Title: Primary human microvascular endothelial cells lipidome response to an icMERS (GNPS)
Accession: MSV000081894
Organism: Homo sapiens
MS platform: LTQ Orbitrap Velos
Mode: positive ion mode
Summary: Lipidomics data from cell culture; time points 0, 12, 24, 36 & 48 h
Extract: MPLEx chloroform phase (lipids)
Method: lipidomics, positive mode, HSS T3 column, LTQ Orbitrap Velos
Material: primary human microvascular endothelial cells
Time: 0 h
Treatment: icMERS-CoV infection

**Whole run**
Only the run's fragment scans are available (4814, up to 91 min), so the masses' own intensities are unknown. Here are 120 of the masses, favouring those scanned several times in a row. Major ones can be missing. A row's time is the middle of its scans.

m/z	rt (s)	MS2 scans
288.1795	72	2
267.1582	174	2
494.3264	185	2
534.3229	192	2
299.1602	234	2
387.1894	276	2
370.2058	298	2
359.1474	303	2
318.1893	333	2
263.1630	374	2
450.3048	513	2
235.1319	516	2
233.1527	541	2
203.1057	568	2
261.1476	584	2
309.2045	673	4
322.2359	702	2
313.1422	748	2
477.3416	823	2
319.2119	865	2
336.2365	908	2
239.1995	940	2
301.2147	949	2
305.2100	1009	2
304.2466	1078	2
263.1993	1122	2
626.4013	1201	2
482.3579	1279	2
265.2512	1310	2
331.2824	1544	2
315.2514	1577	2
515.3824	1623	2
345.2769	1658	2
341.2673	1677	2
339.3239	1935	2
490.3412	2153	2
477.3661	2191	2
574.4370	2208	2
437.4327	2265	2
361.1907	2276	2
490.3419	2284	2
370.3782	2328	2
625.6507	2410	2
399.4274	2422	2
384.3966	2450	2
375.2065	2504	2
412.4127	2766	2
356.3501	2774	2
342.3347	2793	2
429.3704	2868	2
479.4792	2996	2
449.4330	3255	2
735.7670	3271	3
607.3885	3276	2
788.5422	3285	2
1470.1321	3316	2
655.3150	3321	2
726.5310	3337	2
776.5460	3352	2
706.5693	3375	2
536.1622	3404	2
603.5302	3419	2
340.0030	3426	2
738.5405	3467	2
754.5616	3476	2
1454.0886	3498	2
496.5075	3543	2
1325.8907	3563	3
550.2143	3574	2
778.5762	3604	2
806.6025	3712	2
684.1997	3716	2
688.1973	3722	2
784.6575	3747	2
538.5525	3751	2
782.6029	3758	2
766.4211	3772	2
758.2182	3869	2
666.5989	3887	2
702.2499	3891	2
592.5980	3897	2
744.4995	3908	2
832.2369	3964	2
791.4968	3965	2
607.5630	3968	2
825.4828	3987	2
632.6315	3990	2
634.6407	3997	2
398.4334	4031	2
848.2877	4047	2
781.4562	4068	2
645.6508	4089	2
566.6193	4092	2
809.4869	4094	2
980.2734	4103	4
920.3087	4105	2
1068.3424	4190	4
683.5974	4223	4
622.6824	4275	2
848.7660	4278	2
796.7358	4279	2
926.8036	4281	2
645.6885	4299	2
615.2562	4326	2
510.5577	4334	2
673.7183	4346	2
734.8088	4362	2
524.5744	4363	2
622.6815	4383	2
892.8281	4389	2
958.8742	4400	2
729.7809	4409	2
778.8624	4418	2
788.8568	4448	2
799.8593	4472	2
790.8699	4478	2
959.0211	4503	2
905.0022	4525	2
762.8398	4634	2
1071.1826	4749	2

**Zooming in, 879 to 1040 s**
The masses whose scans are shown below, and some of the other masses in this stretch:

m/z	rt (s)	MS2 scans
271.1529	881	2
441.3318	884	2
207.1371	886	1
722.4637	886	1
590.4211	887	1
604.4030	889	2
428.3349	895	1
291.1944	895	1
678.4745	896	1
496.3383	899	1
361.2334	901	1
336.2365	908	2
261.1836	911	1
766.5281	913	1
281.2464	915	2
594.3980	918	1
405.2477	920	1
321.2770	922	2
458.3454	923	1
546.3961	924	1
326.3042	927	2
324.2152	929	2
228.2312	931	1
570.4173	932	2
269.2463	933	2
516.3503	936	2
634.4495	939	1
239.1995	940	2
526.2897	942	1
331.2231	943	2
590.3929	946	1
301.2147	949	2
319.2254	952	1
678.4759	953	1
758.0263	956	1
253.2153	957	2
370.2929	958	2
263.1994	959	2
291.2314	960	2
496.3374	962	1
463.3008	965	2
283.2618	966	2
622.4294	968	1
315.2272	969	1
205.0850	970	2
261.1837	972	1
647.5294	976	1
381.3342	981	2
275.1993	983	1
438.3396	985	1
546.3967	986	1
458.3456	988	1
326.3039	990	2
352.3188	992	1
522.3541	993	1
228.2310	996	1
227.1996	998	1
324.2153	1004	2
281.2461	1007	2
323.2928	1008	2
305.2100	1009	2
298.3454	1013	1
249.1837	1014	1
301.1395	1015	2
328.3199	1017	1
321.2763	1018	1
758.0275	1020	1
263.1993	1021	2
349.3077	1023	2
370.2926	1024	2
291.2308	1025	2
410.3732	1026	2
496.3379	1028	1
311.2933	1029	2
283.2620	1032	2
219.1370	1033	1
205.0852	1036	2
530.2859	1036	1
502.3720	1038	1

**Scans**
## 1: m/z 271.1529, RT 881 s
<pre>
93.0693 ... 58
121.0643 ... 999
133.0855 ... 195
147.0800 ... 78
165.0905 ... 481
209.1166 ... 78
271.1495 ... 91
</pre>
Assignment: The ion is C14H23O5+. (p = 1.00). Likely class: Phenol ethers.
Peaks:
209.1166 C12H17O3+ (C2H6O2 lost)
165.0905 C10H13O2+
147.0800 C10H11O+
133.0855 C6H13O3+
121.0643 C8H9O+
93.0693 C7H9+

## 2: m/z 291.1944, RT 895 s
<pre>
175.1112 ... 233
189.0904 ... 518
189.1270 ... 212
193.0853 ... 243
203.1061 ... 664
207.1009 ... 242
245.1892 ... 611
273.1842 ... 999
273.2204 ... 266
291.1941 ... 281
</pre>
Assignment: The ion is C18H27O3+. (p = 1.00).
Peaks:
291.1941 precursor
273.1842 C18H25O2+ (H2O lost)
245.1892 C17H25O+ (CH2O2 lost)
207.1009 C12H15O3+ (C6H12 lost)
203.1061 C13H15O2+ (C5H12O lost)
193.0853 C11H13O3+ (C7H14 lost)
189.1270 C13H17O+
189.0904 C12H13O2+
175.1112 C12H15O+

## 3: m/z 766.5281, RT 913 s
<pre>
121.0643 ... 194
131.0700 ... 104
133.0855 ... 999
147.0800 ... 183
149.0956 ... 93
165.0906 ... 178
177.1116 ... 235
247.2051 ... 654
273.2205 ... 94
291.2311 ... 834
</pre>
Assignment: Tentatively CCCCCCCCCc1ccc(OCCOCCOCCOCCOCCOCCOCCOCCOCCOCCOCCOCCO)cc1 or a related isomer (C39H72O13, [M+NH4]+). (p = 0.53). Likely class: Phenol ethers.
Peaks:
291.2311 C19H31O2+
273.2205 C19H29O+
247.2051 C17H27O+
177.1116 C8H17O4+
165.0906 C10H13O2+
149.0956 C10H13O+
147.0800 C10H11O+
133.0855 C6H13O3+
131.0700 C6H11O3+
121.0643 C8H9O+
Chance of each structure for C39H72O13 [M+NH4]+:
CCCCCCCCCc1ccc(OCCOCCOCCOCCOCCOCCOCCOCCOCCOCCOCCOCCO)cc1: 36%
CCC(C)CCC(CC)c1ccc(OCCOCCOCCOCCOCCOCCOCCOCCOCCOCCOCCOCCO)cc1: 4%
CCCCCCC(C)(C)c1ccc(OCCOCCOCCOCCOCCOCCOCCOCCOCCOCCOCCOCCO)cc1: 3%
other: 57%

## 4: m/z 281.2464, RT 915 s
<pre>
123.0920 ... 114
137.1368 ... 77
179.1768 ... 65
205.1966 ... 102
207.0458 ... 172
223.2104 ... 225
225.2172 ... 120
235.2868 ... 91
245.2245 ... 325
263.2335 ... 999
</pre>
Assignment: Ion formula probably C18H33O2+.

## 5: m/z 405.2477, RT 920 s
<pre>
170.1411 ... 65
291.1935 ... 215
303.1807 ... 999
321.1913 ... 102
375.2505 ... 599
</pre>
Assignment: Candidate ion formulas, none certain: C21H33N4O4+, score 0.33.

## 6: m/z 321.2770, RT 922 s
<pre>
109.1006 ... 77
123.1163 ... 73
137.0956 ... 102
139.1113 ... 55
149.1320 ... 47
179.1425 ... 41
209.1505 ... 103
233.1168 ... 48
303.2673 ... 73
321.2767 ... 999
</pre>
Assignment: Ion formula probably C21H37O2+. (p = 0.74).
Peaks:
321.2767 precursor
303.2673 C21H35O+ (H2O lost)
179.1425 C12H19O+
149.1320 C11H17+
139.1113 C9H15O+
137.0956 C9H13O+
123.1163 C9H15+
109.1006 C8H13+

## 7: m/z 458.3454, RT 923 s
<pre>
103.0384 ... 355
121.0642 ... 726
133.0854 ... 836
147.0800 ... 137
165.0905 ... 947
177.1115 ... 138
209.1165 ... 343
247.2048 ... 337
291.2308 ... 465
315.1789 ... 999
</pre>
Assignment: Tentatively CCCCCCC(C)(C)c1ccc(OCCOCCOCCOCCOCCO)cc1 or a related isomer (C25H44O6, [M+NH4]+). (p = 0.51). Likely class: Benzene and substituted derivatives.
Peaks:
315.1789 C16H27O6+
247.2048 C17H27O+
209.1165 C12H17O3+
165.0905 C10H13O2+
147.0800 C10H11O+
121.0642 C8H9O+
103.0384 C4H7O3+
Chance of each structure for C25H44O6 [M+NH4]+:
CCCCCCC(C)(C)c1ccc(OCCOCCOCCOCCOCCO)cc1: 39%
CCCCCCCCCc1ccc(OCCOCCOCCOCCOCCO)cc1: 16%
other: 45%

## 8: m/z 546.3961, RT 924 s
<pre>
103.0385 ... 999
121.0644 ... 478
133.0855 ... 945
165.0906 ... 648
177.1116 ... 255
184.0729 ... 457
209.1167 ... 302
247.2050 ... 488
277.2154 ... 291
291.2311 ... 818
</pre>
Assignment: By mass alone: 133.0855 C6H13O3+, 121.0644 C8H9O+, 103.0385 C4H7O3+. Often a marker: 133.0855 (polyethylene glycol unit); isomers are possible. Candidate ion formulas, none certain: C29H56NO8+, score 0.34.

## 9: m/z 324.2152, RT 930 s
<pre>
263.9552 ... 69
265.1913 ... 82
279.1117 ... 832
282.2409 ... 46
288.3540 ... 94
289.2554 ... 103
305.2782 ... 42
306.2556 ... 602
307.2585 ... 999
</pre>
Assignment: Ion formula probably C18H30NO4+. Much of the strong signal is not assigned to this ion.

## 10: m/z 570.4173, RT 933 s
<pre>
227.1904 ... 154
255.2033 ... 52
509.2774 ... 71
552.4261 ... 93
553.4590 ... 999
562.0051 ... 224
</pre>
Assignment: Ion formula probably C28H60NO10+. This scan alone may not settle the call. Much of the strong signal is not assigned to this ion.

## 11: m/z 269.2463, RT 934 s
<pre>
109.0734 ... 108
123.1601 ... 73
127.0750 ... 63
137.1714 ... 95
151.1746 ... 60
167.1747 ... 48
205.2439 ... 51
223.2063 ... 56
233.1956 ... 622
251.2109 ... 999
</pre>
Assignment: The ion is C17H33O2+. This scan alone may not settle the call. Much of the strong signal is not assigned to this ion.

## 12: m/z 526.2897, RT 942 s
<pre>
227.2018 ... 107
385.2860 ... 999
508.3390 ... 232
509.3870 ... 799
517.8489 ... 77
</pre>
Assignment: Ion formula probably C27H45NO7P+. This scan alone may not settle the call.

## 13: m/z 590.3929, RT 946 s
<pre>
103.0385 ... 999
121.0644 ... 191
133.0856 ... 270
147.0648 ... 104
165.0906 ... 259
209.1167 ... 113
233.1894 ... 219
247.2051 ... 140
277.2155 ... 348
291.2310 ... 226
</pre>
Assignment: By mass alone: 133.0856 C6H13O3+, 121.0644 C8H9O+, 103.0385 C4H7O3+. Often a marker: 133.0856 (polyethylene glycol unit); isomers are possible. Candidate ion formulas, none certain: C36H52N3O4+, score 0.18.

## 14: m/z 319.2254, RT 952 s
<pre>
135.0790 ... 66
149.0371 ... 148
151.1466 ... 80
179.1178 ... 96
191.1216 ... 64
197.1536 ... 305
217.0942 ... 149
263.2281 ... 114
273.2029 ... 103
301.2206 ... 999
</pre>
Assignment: Ion C20H31O3+, likely [M+H]+ of C20H30O3; structure open. Much of the strong signal is not assigned to this ion.

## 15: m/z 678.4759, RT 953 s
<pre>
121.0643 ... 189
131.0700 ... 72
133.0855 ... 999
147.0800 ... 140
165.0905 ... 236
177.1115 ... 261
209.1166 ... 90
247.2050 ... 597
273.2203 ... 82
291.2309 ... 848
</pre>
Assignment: Tentatively CCCCCCCCCc1ccc(OCCOCCOCCOCCOCCOCCOCCOCCOCCOCCO)cc1 or a related isomer (C35H64O11, [M+NH4]+). (p = 0.53). Likely class: Phenol ethers.
Peaks:
291.2309 C19H31O2+
273.2203 C19H29O+
247.2050 C17H27O+
209.1166 C12H17O3+
177.1115 C8H17O4+
165.0905 C10H13O2+
147.0800 C10H11O+
133.0855 C6H13O3+
131.0700 C6H11O3+
121.0643 C8H9O+
Chance of each structure for C35H64O11 [M+NH4]+:
CCCCCCCCCc1ccc(OCCOCCOCCOCCOCCOCCOCCOCCOCCOCCO)cc1: 28%
CC(C)CC(C)CC(C)c1ccc(OCCOCCOCCOCCOCCOCCOCCOCCOCCOCCO)cc1: 6%
CCC(C)CCC(CC)c1ccc(OCCOCCOCCOCCOCCOCCOCCOCCOCCOCCO)cc1: 6%
CCCCCCC(C)(C)c1ccc(OCCOCCOCCOCCOCCOCCOCCOCCOCCOCCO)cc1: 4%
CC(C)CCCCCCc1ccc(OCCOCCOCCOCCOCCOCCOCCOCCOCCOCCO)cc1: 3%
other: 53%

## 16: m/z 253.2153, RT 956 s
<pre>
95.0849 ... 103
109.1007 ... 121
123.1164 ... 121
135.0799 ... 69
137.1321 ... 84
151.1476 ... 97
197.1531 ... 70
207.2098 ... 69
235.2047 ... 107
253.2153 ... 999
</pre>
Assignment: The ion is C16H29O2+. (p = 0.99).
Peaks:
253.2153 precursor
235.2047 C16H27O+ (H2O lost)
207.2098 C15H27+ (CH2O2 lost)
197.1531 C12H21O2+ (C4H8 lost)
151.1476 C11H19+
137.1321 C10H17+
135.0799 C9H11O+
123.1164 C9H15+
109.1007 C8H13+
95.0849 C7H11+

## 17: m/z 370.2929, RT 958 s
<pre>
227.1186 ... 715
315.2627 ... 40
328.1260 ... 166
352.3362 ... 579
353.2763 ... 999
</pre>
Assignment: The ion is C21H40NO4+. This scan alone may not settle the call. Much of the strong signal is not assigned to this ion.

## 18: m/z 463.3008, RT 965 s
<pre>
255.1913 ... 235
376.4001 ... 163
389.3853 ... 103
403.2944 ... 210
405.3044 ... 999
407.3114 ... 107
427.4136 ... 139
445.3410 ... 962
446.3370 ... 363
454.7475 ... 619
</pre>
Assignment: The ion is C25H44NaO6+. This ion alone may not settle the call. Much of the strong signal is not assigned to this ion.

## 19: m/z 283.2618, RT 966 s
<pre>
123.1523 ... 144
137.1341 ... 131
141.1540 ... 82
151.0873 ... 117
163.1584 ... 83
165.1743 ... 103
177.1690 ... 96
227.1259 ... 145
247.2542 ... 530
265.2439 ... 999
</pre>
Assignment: Ion formula probably C18H35O2+. Much of the strong signal is not assigned to this ion.

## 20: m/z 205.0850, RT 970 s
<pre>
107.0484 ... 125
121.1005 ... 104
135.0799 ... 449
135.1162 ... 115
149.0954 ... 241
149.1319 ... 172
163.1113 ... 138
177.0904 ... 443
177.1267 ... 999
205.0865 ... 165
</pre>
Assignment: Ion formula probably C12H13O3+.

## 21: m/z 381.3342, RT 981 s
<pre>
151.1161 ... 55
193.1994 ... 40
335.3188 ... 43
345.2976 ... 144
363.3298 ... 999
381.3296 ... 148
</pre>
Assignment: The ion is C24H45O3+. This scan alone may not settle the call. Much of the strong signal is not assigned to this ion.

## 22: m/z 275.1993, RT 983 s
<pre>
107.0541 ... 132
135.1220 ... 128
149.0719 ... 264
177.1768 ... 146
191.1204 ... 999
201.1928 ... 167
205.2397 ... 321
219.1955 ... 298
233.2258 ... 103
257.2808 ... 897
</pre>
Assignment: The ion is C18H27O2+. This scan alone may not settle the call. Much of the strong signal is not assigned to this ion.

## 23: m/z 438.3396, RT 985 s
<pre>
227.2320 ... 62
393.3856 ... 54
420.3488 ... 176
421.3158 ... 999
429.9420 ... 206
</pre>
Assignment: Candidate ion formulas, none certain: C22H48NO7+, score 0.45.

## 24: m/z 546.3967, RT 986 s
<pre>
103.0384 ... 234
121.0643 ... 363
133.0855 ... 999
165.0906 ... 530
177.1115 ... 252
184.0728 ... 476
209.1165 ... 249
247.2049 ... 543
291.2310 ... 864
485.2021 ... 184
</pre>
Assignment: Candidate ion formulas, none certain: C29H56NO8+, score 0.71. Assuming C29H56NO8+: fragments: 291.2310 C19H31O2+, 247.2049 C17H27O+, 209.1165 C12H17O3+, 165.0906 C10H13O2+, 121.0643 C8H9O+, 103.0384 C4H7O3+.

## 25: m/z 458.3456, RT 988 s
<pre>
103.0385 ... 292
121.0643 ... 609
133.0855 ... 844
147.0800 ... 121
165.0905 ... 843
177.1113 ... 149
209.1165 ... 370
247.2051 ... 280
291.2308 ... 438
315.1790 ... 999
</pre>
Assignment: Tentatively CCCCCCC(C)(C)c1ccc(OCCOCCOCCOCCOCCO)cc1 or a related isomer (C25H44O6, [M+NH4]+). (p = 0.51). Likely class: Benzene and substituted derivatives.
Peaks:
315.1790 C16H27O6+
247.2051 C17H27O+
209.1165 C12H17O3+
165.0905 C10H13O2+
147.0800 C10H11O+
121.0643 C8H9O+
103.0385 C4H7O3+
Chance of each structure for C25H44O6 [M+NH4]+:
CCCCCCC(C)(C)c1ccc(OCCOCCOCCOCCOCCO)cc1: 39%
CCCCCCCCCc1ccc(OCCOCCOCCOCCOCCO)cc1: 16%
other: 45%

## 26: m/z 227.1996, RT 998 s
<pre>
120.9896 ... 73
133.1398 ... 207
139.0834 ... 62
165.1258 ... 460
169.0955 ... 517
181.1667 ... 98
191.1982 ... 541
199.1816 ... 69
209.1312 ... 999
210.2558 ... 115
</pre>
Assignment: Ion formula probably C14H27O2+. This scan alone may not settle the call. Much of the strong signal is not assigned to this ion.

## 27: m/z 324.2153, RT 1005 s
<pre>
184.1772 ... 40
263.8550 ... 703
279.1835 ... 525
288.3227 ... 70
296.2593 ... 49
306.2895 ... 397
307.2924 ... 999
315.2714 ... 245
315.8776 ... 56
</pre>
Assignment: Ion formula probably C18H30NO4+. This scan alone may not settle the call. Much of the strong signal is not assigned to this ion.

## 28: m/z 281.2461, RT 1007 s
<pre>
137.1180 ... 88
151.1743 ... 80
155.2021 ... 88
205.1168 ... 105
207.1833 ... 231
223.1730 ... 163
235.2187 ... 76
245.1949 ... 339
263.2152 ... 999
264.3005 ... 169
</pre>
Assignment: Ion formula probably C18H33O2+. This scan alone may not settle the call. Much of the strong signal is not assigned to this ion.

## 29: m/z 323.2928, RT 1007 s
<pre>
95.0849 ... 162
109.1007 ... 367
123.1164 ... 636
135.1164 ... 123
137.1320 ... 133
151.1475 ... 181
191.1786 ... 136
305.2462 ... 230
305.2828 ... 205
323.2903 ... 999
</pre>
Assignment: The ion is C21H39O2+. This scan alone may not settle the call. (p = 0.92).
Peaks:
323.2903 precursor
305.2828 C21H37O+ (H2O lost)
191.1786 C14H23+
151.1475 C11H19+
137.1320 C10H17+
135.1164 C10H15+
123.1164 C9H15+
109.1007 C8H13+
95.0849 C7H11+

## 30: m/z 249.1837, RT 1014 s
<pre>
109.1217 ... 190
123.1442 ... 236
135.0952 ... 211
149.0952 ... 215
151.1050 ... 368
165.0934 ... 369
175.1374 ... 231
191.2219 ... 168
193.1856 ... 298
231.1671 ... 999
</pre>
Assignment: The ion is C16H25O2+. This scan alone may not settle the call. Much of the strong signal is not assigned to this ion.

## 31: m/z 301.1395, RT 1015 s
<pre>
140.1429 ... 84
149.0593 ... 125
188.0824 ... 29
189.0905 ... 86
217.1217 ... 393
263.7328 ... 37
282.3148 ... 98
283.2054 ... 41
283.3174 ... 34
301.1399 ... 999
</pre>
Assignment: Ion formula probably C16H22NaO4+. This scan alone may not settle the call. (p = 0.62).
Peaks:
301.1399 precursor
217.1217 C14H17O2+ (C2H5NaO2 lost)
189.0905 C12H13O2+
149.0593 C9H9O2+

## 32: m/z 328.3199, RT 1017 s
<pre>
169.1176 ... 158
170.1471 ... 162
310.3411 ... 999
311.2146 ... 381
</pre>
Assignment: Ion formula probably C20H42NO2+. Much of the strong signal is not assigned to this ion.

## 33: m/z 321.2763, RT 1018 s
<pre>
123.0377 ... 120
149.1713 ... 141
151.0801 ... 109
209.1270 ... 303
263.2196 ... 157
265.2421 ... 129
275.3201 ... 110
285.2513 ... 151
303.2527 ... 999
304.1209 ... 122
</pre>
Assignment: Ion formula probably C21H37O2+. This scan alone may not settle the call. Much of the strong signal is not assigned to this ion.

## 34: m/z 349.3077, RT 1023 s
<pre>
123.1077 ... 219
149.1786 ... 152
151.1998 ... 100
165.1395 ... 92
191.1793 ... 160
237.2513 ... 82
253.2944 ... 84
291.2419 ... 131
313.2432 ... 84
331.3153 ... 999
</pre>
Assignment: The ion is C23H41O2+. This scan alone may not settle the call. Much of the strong signal is not assigned to this ion.

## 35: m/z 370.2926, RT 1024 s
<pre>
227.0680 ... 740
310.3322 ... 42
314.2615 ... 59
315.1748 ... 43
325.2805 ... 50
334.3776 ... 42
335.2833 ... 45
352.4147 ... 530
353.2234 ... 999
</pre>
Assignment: Ion formula probably C21H40NO4+. This scan alone may not settle the call. Much of the strong signal is not assigned to this ion.

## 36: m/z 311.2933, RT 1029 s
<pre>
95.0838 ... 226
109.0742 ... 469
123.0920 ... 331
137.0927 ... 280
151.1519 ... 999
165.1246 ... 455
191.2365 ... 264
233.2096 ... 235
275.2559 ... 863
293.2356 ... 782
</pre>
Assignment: Ion formula probably C20H39O2+. Much of the strong signal is not assigned to this ion.

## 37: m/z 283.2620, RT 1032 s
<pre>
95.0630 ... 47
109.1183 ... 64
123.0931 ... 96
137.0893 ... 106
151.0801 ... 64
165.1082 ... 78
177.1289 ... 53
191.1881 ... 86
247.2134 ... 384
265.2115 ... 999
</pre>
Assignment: Ion formula probably C18H35O2+. Much of the strong signal is not assigned to this ion.

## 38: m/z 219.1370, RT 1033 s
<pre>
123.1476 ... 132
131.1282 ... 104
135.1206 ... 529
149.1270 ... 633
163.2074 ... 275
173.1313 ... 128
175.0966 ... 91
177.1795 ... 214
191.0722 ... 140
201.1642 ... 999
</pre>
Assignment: The ion is C14H19O2+. This scan alone may not settle the call. Much of the strong signal is not assigned to this ion.

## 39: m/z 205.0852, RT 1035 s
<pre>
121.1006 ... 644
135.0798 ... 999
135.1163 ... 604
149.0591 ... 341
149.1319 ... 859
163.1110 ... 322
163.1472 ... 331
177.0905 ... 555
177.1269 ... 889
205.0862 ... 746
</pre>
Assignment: The ion is C12H13O3+.

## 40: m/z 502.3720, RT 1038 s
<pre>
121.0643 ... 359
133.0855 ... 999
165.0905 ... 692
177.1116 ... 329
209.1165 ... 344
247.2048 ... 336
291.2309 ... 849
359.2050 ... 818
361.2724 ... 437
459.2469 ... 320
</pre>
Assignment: Tentatively CCCCCCCCCc1ccc(OCCOCCOCCOCCOCCOCCO)cc1 or a related isomer (C27H48O7, [M+NH4]+). (p = 0.51).
Peaks:
359.2050 C18H31O7+
247.2048 C17H27O+
209.1165 C12H17O3+
165.0905 C10H13O2+
121.0643 C8H9O+
Chance of each structure for C27H48O7 [M+NH4]+:
CCCCCCCCCc1ccc(OCCOCCOCCOCCOCCOCCO)cc1: 21%
CCCCCCC(C)(C)c1ccc(OCCOCCOCCOCCOCCOCCO)cc1: 9%
other: 70%

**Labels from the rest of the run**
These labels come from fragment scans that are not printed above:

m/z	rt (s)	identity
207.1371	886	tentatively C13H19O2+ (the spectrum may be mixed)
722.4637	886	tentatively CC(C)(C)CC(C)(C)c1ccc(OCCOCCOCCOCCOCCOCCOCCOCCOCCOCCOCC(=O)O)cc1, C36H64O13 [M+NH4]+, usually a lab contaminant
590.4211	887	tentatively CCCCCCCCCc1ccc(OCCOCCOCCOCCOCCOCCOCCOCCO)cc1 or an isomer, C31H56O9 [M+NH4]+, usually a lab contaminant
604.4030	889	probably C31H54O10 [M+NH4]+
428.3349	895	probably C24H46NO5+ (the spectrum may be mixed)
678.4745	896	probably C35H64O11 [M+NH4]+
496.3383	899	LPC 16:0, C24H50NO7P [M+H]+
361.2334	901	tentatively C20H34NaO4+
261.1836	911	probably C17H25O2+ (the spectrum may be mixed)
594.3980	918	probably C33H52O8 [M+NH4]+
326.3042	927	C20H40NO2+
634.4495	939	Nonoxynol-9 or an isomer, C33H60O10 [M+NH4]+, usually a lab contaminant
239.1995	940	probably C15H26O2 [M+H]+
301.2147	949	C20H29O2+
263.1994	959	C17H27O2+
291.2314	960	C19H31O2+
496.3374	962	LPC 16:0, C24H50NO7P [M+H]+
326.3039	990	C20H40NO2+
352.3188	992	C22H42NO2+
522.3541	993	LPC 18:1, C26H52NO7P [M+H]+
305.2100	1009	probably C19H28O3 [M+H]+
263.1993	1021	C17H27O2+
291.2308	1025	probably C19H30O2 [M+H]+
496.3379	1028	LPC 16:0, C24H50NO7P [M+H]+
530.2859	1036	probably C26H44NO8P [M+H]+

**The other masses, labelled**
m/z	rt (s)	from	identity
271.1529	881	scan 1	C14H23O5+
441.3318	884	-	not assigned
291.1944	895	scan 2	C18H27O3+
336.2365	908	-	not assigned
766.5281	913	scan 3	tentatively CCCCCCCCCc1ccc(OCCOCCOCCOCCOCCOCCOCCOCCOCCOCCOCCOCCO)cc1 or an isomer, C39H72O13 [M+NH4]+, usually a lab contaminant
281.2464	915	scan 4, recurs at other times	tentatively C18H33O2+ (perhaps background, or a peak's tail)
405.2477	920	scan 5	not assigned
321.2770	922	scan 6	tentatively C21H37O2+
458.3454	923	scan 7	tentatively CCCCCCC(C)(C)c1ccc(OCCOCCOCCOCCOCCO)cc1 or an isomer, C25H44O6 [M+NH4]+, usually a lab contaminant
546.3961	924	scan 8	not assigned
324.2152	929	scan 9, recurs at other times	tentatively C18H30NO4+ (the spectrum may be mixed) (perhaps background, or a peak's tail)
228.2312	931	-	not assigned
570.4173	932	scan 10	tentatively C28H60NO10+ (the spectrum may be mixed)
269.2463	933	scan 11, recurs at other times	probably C17H33O2+ (the spectrum may be mixed) (perhaps background, or a peak's tail)
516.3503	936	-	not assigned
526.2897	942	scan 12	tentatively C27H45NO7P+
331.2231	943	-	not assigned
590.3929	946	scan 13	not assigned
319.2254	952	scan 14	probably C20H30O3 [M+H]+ (the spectrum may be mixed)
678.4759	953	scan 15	tentatively CCCCCCCCCc1ccc(OCCOCCOCCOCCOCCOCCOCCOCCOCCOCCO)cc1 or an isomer, C35H64O11 [M+NH4]+, usually a lab contaminant
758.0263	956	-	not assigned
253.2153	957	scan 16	C16H29O2+
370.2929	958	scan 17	probably C21H40NO4+ (the spectrum may be mixed)
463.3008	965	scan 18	probably C25H44NaO6+ (the spectrum may be mixed)
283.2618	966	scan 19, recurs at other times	tentatively C18H35O2+ (the spectrum may be mixed) (perhaps background, or a peak's tail)
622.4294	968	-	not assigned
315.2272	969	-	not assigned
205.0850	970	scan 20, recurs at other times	tentatively C12H13O3+ (perhaps background, or a peak's tail)
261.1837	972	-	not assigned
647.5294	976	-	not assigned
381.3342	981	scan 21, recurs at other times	probably C24H45O3+ (the spectrum may be mixed) (perhaps background, or a peak's tail)
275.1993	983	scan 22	probably C18H27O2+ (the spectrum may be mixed)
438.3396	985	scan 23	not assigned
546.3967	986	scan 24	not assigned
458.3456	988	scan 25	tentatively CCCCCCC(C)(C)c1ccc(OCCOCCOCCOCCOCCO)cc1 or an isomer, C25H44O6 [M+NH4]+, usually a lab contaminant
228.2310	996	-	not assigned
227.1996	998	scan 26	tentatively C14H27O2+ (the spectrum may be mixed)
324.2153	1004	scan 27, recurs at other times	tentatively C18H30NO4+ (the spectrum may be mixed) (perhaps background, or a peak's tail)
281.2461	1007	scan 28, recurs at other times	tentatively C18H33O2+ (the spectrum may be mixed) (perhaps background, or a peak's tail)
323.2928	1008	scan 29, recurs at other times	probably C21H39O2+ (perhaps background, or a peak's tail)
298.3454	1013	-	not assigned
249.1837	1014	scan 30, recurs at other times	probably C16H25O2+ (the spectrum may be mixed) (perhaps background, or a peak's tail)
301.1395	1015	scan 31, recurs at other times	tentatively C16H22NaO4+ (perhaps background, or a peak's tail)
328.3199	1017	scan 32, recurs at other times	tentatively C20H42NO2+ (the spectrum may be mixed) (perhaps background, or a peak's tail)
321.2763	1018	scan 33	tentatively C21H37O2+ (the spectrum may be mixed)
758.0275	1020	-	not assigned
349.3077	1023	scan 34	probably C23H41O2+ (the spectrum may be mixed)
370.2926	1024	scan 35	tentatively C21H40NO4+ (the spectrum may be mixed)
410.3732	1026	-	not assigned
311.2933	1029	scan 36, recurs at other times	tentatively C20H39O2+ (the spectrum may be mixed) (perhaps background, or a peak's tail)
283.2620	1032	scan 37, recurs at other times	tentatively C18H35O2+ (the spectrum may be mixed) (perhaps background, or a peak's tail)
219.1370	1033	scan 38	probably C14H19O2+ (the spectrum may be mixed)
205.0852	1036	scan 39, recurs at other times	probably C12H13O3+ (perhaps background, or a peak's tail)
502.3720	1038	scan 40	tentatively CCCCCCCCCc1ccc(OCCOCCOCCOCCOCCOCCO)cc1 or an isomer, C27H48O7 [M+NH4]+, usually a lab contaminant